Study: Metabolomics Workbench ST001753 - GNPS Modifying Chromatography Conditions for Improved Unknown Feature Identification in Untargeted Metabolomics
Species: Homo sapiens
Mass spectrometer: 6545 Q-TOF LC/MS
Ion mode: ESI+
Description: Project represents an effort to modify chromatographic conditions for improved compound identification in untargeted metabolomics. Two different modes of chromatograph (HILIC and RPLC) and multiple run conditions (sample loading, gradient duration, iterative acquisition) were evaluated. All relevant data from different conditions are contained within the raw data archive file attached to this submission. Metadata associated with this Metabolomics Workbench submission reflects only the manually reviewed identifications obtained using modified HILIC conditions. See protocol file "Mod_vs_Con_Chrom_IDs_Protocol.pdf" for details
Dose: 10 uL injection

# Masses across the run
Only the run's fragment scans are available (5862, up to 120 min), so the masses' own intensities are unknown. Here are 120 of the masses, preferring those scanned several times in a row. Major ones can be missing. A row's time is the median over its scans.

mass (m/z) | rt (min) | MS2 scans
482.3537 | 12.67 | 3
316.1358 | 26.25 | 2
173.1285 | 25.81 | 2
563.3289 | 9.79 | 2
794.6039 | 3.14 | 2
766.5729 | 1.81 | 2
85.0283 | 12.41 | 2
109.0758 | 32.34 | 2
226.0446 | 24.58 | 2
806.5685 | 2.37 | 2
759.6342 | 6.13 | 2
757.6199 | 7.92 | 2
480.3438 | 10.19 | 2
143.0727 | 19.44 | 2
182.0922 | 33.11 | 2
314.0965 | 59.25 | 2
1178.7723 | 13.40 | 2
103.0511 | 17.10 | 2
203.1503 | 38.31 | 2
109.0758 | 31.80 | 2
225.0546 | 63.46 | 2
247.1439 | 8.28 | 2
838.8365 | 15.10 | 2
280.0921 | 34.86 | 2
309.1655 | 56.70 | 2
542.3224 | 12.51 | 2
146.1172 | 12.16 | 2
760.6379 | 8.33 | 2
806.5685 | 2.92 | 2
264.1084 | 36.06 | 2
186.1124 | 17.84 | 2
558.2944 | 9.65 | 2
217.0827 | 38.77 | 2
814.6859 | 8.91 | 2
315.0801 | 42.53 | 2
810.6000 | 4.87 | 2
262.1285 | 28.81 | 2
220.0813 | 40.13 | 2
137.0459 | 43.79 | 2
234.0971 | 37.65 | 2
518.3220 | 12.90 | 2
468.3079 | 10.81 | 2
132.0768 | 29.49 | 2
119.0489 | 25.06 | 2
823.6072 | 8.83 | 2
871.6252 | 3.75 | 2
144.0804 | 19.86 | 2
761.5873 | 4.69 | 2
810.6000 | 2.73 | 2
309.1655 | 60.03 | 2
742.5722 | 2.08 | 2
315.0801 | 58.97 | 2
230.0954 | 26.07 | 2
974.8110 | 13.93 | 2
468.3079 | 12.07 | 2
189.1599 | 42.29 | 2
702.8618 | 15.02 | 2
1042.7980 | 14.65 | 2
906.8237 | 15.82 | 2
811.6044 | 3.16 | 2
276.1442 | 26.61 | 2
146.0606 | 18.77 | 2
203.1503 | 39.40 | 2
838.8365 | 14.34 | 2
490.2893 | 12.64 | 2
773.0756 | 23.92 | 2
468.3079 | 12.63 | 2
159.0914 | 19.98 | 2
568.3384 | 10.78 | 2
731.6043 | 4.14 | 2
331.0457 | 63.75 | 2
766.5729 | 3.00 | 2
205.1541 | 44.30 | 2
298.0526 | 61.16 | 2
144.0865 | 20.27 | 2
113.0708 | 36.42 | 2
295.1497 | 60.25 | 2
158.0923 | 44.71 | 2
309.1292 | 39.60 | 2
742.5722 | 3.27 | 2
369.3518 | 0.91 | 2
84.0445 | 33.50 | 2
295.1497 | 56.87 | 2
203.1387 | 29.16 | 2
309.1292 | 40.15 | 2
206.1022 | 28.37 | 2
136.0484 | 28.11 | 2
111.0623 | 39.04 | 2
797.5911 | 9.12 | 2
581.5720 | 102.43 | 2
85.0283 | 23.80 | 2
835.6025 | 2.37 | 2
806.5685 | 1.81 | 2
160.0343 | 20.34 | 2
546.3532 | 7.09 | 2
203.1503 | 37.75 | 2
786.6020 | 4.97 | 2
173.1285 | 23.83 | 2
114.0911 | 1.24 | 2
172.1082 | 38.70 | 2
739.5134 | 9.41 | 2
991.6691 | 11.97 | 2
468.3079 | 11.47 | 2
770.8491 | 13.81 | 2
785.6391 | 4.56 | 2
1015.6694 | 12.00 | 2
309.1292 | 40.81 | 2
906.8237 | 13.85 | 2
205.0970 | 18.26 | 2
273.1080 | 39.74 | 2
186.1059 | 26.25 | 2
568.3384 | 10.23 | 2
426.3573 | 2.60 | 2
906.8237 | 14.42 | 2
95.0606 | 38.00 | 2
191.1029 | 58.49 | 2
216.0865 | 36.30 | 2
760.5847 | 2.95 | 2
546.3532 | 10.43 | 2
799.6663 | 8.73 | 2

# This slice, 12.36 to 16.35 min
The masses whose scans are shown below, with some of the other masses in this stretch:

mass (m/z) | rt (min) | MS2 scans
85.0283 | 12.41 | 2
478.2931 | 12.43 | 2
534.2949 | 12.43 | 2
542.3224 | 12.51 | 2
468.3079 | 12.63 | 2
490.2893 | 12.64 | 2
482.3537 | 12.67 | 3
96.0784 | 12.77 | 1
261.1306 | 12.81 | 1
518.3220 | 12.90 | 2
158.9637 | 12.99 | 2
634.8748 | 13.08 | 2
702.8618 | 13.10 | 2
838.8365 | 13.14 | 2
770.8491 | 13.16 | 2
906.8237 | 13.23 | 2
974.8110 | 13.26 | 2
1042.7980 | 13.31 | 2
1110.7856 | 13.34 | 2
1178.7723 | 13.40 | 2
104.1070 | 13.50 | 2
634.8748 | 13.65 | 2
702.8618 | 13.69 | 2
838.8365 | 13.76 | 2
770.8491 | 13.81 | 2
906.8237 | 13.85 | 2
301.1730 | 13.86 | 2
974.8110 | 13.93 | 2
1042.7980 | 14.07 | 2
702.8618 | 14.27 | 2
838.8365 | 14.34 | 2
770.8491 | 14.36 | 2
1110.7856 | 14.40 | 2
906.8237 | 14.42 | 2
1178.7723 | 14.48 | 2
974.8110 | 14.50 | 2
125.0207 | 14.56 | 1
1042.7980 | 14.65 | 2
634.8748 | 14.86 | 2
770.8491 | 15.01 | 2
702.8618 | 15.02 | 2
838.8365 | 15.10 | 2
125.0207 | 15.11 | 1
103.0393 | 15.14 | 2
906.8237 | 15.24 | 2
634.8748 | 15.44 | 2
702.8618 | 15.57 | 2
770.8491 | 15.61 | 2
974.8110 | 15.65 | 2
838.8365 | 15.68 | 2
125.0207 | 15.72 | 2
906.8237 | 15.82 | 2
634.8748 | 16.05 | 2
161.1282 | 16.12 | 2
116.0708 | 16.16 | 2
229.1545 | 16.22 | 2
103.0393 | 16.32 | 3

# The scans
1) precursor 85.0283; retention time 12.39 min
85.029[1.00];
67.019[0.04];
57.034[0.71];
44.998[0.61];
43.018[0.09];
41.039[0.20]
The ion is C4H5O2+. Possibly formed in the source. Estimated probability 0.98.
Peaks: 41.039: C3H5+ (CO2 lost); 43.018: C2H3O+ (C2H2O lost); 44.998: CHO2+ (C3H4 lost); 57.034: C3H5O+ (CO lost); 67.019: C4H3O+ (H2O lost); 85.029: C4H5O2+ precursor

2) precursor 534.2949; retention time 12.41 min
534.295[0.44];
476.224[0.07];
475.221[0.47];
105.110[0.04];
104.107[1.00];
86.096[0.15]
Probably LPC 16:0, C24H50NO7P, as [M+K]+. Estimated probability 0.83.
Peaks: 86.096: C5H12N+; 104.107: C5H14NO+; 475.221: C21H41KO7P+ (C3H9N lost); 534.295: C24H50KNO7P+ precursor

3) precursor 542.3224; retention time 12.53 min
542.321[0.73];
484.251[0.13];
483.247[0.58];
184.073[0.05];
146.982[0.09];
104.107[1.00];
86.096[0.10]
Ion C26H50NNaO7P+, likely [M+Na]+ of C26H50NO7P; structure open. Estimated probability 0.96. Class: Glycerophospholipids.
Peaks: 86.096: C5H12N+; 104.107: C5H14NO+; 146.982: C2H5NaO4P+; 483.247: C23H41NaO7P+ (C3H9N lost); 542.321: C26H50NNaO7P+ precursor

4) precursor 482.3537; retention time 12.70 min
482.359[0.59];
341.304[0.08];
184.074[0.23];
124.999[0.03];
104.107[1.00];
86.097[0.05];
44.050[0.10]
Small ions: 104.107 C5H14NO+, 44.050 C2H6N+. No confident formula. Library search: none.

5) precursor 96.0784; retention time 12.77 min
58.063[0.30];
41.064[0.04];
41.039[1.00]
Ion formula probably C4H11NNa+. Estimated probability 0.54.
Peaks: 41.039: C3H5+
Structure candidates for C4H11N [M+Na]+, most likely first: Diethylamine, CCNCC 37%; other 63%

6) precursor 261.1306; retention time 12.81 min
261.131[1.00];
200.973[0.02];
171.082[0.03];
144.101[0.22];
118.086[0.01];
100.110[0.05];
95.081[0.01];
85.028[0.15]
Ion formula probably C10H22NaO6+. Another ion of the same compound would help confirm this.

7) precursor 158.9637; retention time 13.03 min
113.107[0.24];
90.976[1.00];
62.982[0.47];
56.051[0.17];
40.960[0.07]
Likely salt cluster ion. Estimated probability 0.65.

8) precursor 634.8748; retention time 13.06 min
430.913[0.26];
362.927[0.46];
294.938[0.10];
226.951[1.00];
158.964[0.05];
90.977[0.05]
Likely salt cluster ion. Estimated probability 0.80.

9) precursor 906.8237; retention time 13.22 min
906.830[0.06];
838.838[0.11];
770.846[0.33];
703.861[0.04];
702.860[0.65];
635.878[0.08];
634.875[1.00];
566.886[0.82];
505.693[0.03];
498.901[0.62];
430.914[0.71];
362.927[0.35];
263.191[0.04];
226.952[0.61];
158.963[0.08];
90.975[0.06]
Likely salt cluster ion. Estimated probability 0.70.

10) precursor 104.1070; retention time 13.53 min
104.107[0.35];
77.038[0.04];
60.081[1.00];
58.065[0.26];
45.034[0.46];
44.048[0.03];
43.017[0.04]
Likely Choline, C[N+](C)(C)CCO or a close isomer (C5H14NO, [M]+). Estimated probability 0.87. Class: Organonitrogen compounds.
Peaks: 45.034: C2H5O+ (C3H9N lost); 58.065: C3H8N+ (C2H6O lost); 60.081: C3H10N+ (C2H4O lost); 104.107: C5H14NO+ precursor
Structure candidates for C5H14NO [M]+, most likely first: Choline, C[N+](C)(C)CCO 47%; other 53%

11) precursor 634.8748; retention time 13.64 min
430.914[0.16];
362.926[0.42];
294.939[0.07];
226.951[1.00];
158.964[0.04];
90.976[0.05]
Likely salt cluster ion. Estimated probability 0.80.

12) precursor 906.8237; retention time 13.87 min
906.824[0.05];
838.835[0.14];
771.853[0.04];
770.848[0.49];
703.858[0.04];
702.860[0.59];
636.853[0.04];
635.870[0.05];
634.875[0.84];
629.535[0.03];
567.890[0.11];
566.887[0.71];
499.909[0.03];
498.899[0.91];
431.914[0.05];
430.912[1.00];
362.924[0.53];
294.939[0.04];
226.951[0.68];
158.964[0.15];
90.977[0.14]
Likely salt cluster ion. Estimated probability 0.70.

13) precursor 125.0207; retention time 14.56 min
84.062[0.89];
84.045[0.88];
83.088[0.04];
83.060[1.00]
The ion is C4H6NaO3+. Another ion of the same compound would help confirm this. Some main peaks are unassigned, so the spectrum may be mixed.

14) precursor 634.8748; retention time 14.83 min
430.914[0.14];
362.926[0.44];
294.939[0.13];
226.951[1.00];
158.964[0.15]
Likely salt cluster ion. Estimated probability 0.80.

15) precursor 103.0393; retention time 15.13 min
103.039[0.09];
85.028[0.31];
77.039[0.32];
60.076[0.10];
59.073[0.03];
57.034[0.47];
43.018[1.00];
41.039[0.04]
[M+H]+ of C4H6O3; best candidate, uncertain: Acetoacetic acid, CC(=O)CC(=O)O. Estimated probability 0.61.
Peaks: 43.018: C2H3O+ (C2H4O2 lost); 57.034: C3H5O+ (CH2O2 lost); 85.028: C4H5O2+ (H2O lost); 103.039: C4H7O3+ precursor
Structure candidates for C4H6O3 [M+H]+, most likely first: Acetoacetic acid, CC(=O)CC(=O)O 61%; other 39%

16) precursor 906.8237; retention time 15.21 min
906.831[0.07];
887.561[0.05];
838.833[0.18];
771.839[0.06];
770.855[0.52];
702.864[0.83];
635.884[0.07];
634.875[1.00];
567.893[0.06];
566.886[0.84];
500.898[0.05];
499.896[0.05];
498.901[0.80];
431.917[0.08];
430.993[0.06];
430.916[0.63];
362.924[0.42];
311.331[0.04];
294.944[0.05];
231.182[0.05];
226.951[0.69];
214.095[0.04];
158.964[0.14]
Likely salt cluster ion. Estimated probability 0.70.

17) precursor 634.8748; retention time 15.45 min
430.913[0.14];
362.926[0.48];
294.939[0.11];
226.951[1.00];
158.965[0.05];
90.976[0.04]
Likely salt cluster ion. Estimated probability 0.80.

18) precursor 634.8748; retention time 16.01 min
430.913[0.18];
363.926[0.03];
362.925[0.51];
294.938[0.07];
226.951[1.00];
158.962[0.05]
Likely salt cluster ion. Estimated probability 0.80.

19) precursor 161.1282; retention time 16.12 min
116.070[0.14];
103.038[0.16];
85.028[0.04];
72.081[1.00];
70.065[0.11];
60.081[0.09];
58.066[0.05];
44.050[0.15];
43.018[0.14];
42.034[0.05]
The ion is C7H17N2O2+. Estimated probability 0.99. Class: Carboxylic acids and derivatives.
Peaks: 42.034: C2H4N+; 43.018: C2H3O+; 44.050: C2H6N+; 58.066: C3H8N+; 60.081: C3H10N+; 70.065: C4H8N+ (C3H9NO2 lost); 72.081: C4H10N+ (C3H7NO2 lost); 85.028: C4H5O2+; 116.070: C5H10NO2+ (C2H7N lost)

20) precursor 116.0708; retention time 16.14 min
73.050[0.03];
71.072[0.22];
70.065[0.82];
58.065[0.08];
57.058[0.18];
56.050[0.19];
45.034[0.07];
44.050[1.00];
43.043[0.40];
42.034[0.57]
The ion is C5H10NO2+. Estimated probability 1.00.
Peaks: 42.034: C2H4N+ (C3H6O2 lost); 44.050: C2H6N+ (C3H4O2 lost); 45.034: C2H5O+ (C3H5NO lost); 56.050: C3H6N+ (C2H4O2 lost); 58.065: C3H8N+ (C2H2O2 lost); 70.065: C4H8N+ (CH2O2 lost)

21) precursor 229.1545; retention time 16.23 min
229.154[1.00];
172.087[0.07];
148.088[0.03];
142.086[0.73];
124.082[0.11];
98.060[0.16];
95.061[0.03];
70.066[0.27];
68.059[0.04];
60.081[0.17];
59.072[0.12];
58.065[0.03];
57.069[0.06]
The ion is C11H21N2O3+. Estimated probability 0.99. Class: Carboxylic acids and derivatives.
Peaks: 57.069: C4H9+; 58.065: C3H8N+; 60.081: C3H10N+; 70.066: C4H8N+; 98.060: C5H8NO+; 142.086: C7H12NO2+ (C4H9NO lost); 229.154: C11H21N2O3+ precursor

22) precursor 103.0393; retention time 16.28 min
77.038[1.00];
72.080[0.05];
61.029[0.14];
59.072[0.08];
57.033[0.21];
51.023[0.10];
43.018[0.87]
The ion is C4H7O3+. Estimated probability 0.99.
Peaks: 43.018: C2H3O+ (C2H4O2 lost); 57.033: C3H5O+ (CH2O2 lost); 61.029: C2H5O2+ (C2H2O lost)

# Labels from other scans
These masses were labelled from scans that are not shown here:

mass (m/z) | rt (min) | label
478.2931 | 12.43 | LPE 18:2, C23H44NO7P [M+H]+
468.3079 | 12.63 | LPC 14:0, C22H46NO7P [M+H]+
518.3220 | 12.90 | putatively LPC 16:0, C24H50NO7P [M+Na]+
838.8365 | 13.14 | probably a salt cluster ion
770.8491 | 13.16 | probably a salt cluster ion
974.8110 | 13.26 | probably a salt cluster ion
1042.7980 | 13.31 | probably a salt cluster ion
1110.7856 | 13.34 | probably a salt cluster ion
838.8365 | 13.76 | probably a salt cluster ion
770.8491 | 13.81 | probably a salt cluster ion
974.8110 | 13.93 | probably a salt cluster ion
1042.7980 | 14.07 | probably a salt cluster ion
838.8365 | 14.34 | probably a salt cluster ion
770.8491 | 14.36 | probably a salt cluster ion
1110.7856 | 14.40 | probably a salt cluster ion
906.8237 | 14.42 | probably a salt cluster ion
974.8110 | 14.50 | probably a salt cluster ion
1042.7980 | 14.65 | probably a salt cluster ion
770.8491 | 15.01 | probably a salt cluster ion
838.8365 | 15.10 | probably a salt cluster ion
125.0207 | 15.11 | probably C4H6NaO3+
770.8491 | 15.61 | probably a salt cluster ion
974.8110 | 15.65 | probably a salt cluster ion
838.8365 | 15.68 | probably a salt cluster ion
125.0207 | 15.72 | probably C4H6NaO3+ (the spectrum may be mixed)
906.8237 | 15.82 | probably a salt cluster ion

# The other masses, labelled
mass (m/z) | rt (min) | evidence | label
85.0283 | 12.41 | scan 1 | probably C4H5O2+
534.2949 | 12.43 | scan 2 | likely LPC 16:0, C24H50NO7P [M+K]+
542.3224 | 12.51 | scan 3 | probably C26H50NO7P [M+Na]+
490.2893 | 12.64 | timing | probably [M+Na]+ of the molecule that gives 468.3079 (LPC 14:0)
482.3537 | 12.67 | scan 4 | unassigned
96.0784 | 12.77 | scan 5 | tentatively C4H11NNa+
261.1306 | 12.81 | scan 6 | tentatively C10H22NaO6+
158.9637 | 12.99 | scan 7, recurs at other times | probably a salt cluster ion (perhaps background, or a peak's tail)
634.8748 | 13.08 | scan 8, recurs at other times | probably a salt cluster ion (perhaps background, or a peak's tail)
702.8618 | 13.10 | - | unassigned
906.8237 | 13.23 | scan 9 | probably a salt cluster ion
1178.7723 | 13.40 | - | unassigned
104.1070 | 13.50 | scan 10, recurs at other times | likely Choline or an isomer, C5H14NO [M]+ (perhaps background, or a peak's tail)
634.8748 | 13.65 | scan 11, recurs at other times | probably a salt cluster ion (perhaps background, or a peak's tail)
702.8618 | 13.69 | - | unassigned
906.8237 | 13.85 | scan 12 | probably a salt cluster ion
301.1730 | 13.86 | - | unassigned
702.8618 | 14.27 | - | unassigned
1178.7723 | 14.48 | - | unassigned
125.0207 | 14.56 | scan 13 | probably C4H6NaO3+ (the spectrum may be mixed)
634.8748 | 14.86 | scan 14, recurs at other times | probably a salt cluster ion (perhaps background, or a peak's tail)
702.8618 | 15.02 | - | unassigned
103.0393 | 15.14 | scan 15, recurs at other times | tentatively Acetoacetic acid, C4H6O3 [M+H]+ (perhaps background, or a peak's tail)
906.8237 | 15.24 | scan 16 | probably a salt cluster ion
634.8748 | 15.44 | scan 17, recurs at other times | probably a salt cluster ion (perhaps background, or a peak's tail)
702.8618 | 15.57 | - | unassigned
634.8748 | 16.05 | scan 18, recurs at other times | probably a salt cluster ion (perhaps background, or a peak's tail)
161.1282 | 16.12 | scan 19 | C7H17N2O2+
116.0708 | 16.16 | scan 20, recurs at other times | C5H10NO2+ (perhaps background, or a peak's tail)
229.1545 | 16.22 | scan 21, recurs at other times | C11H21N2O3+ (perhaps background, or a peak's tail)
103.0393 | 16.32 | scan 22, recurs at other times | C4H7O3+ (perhaps background, or a peak's tail)

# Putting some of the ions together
- At 12.63 min, 2 masses probably come from one molecule, LPC 14:0 (C22H46NO7P): 468.3079 [M+H]+ and 490.2893 [M+Na]+.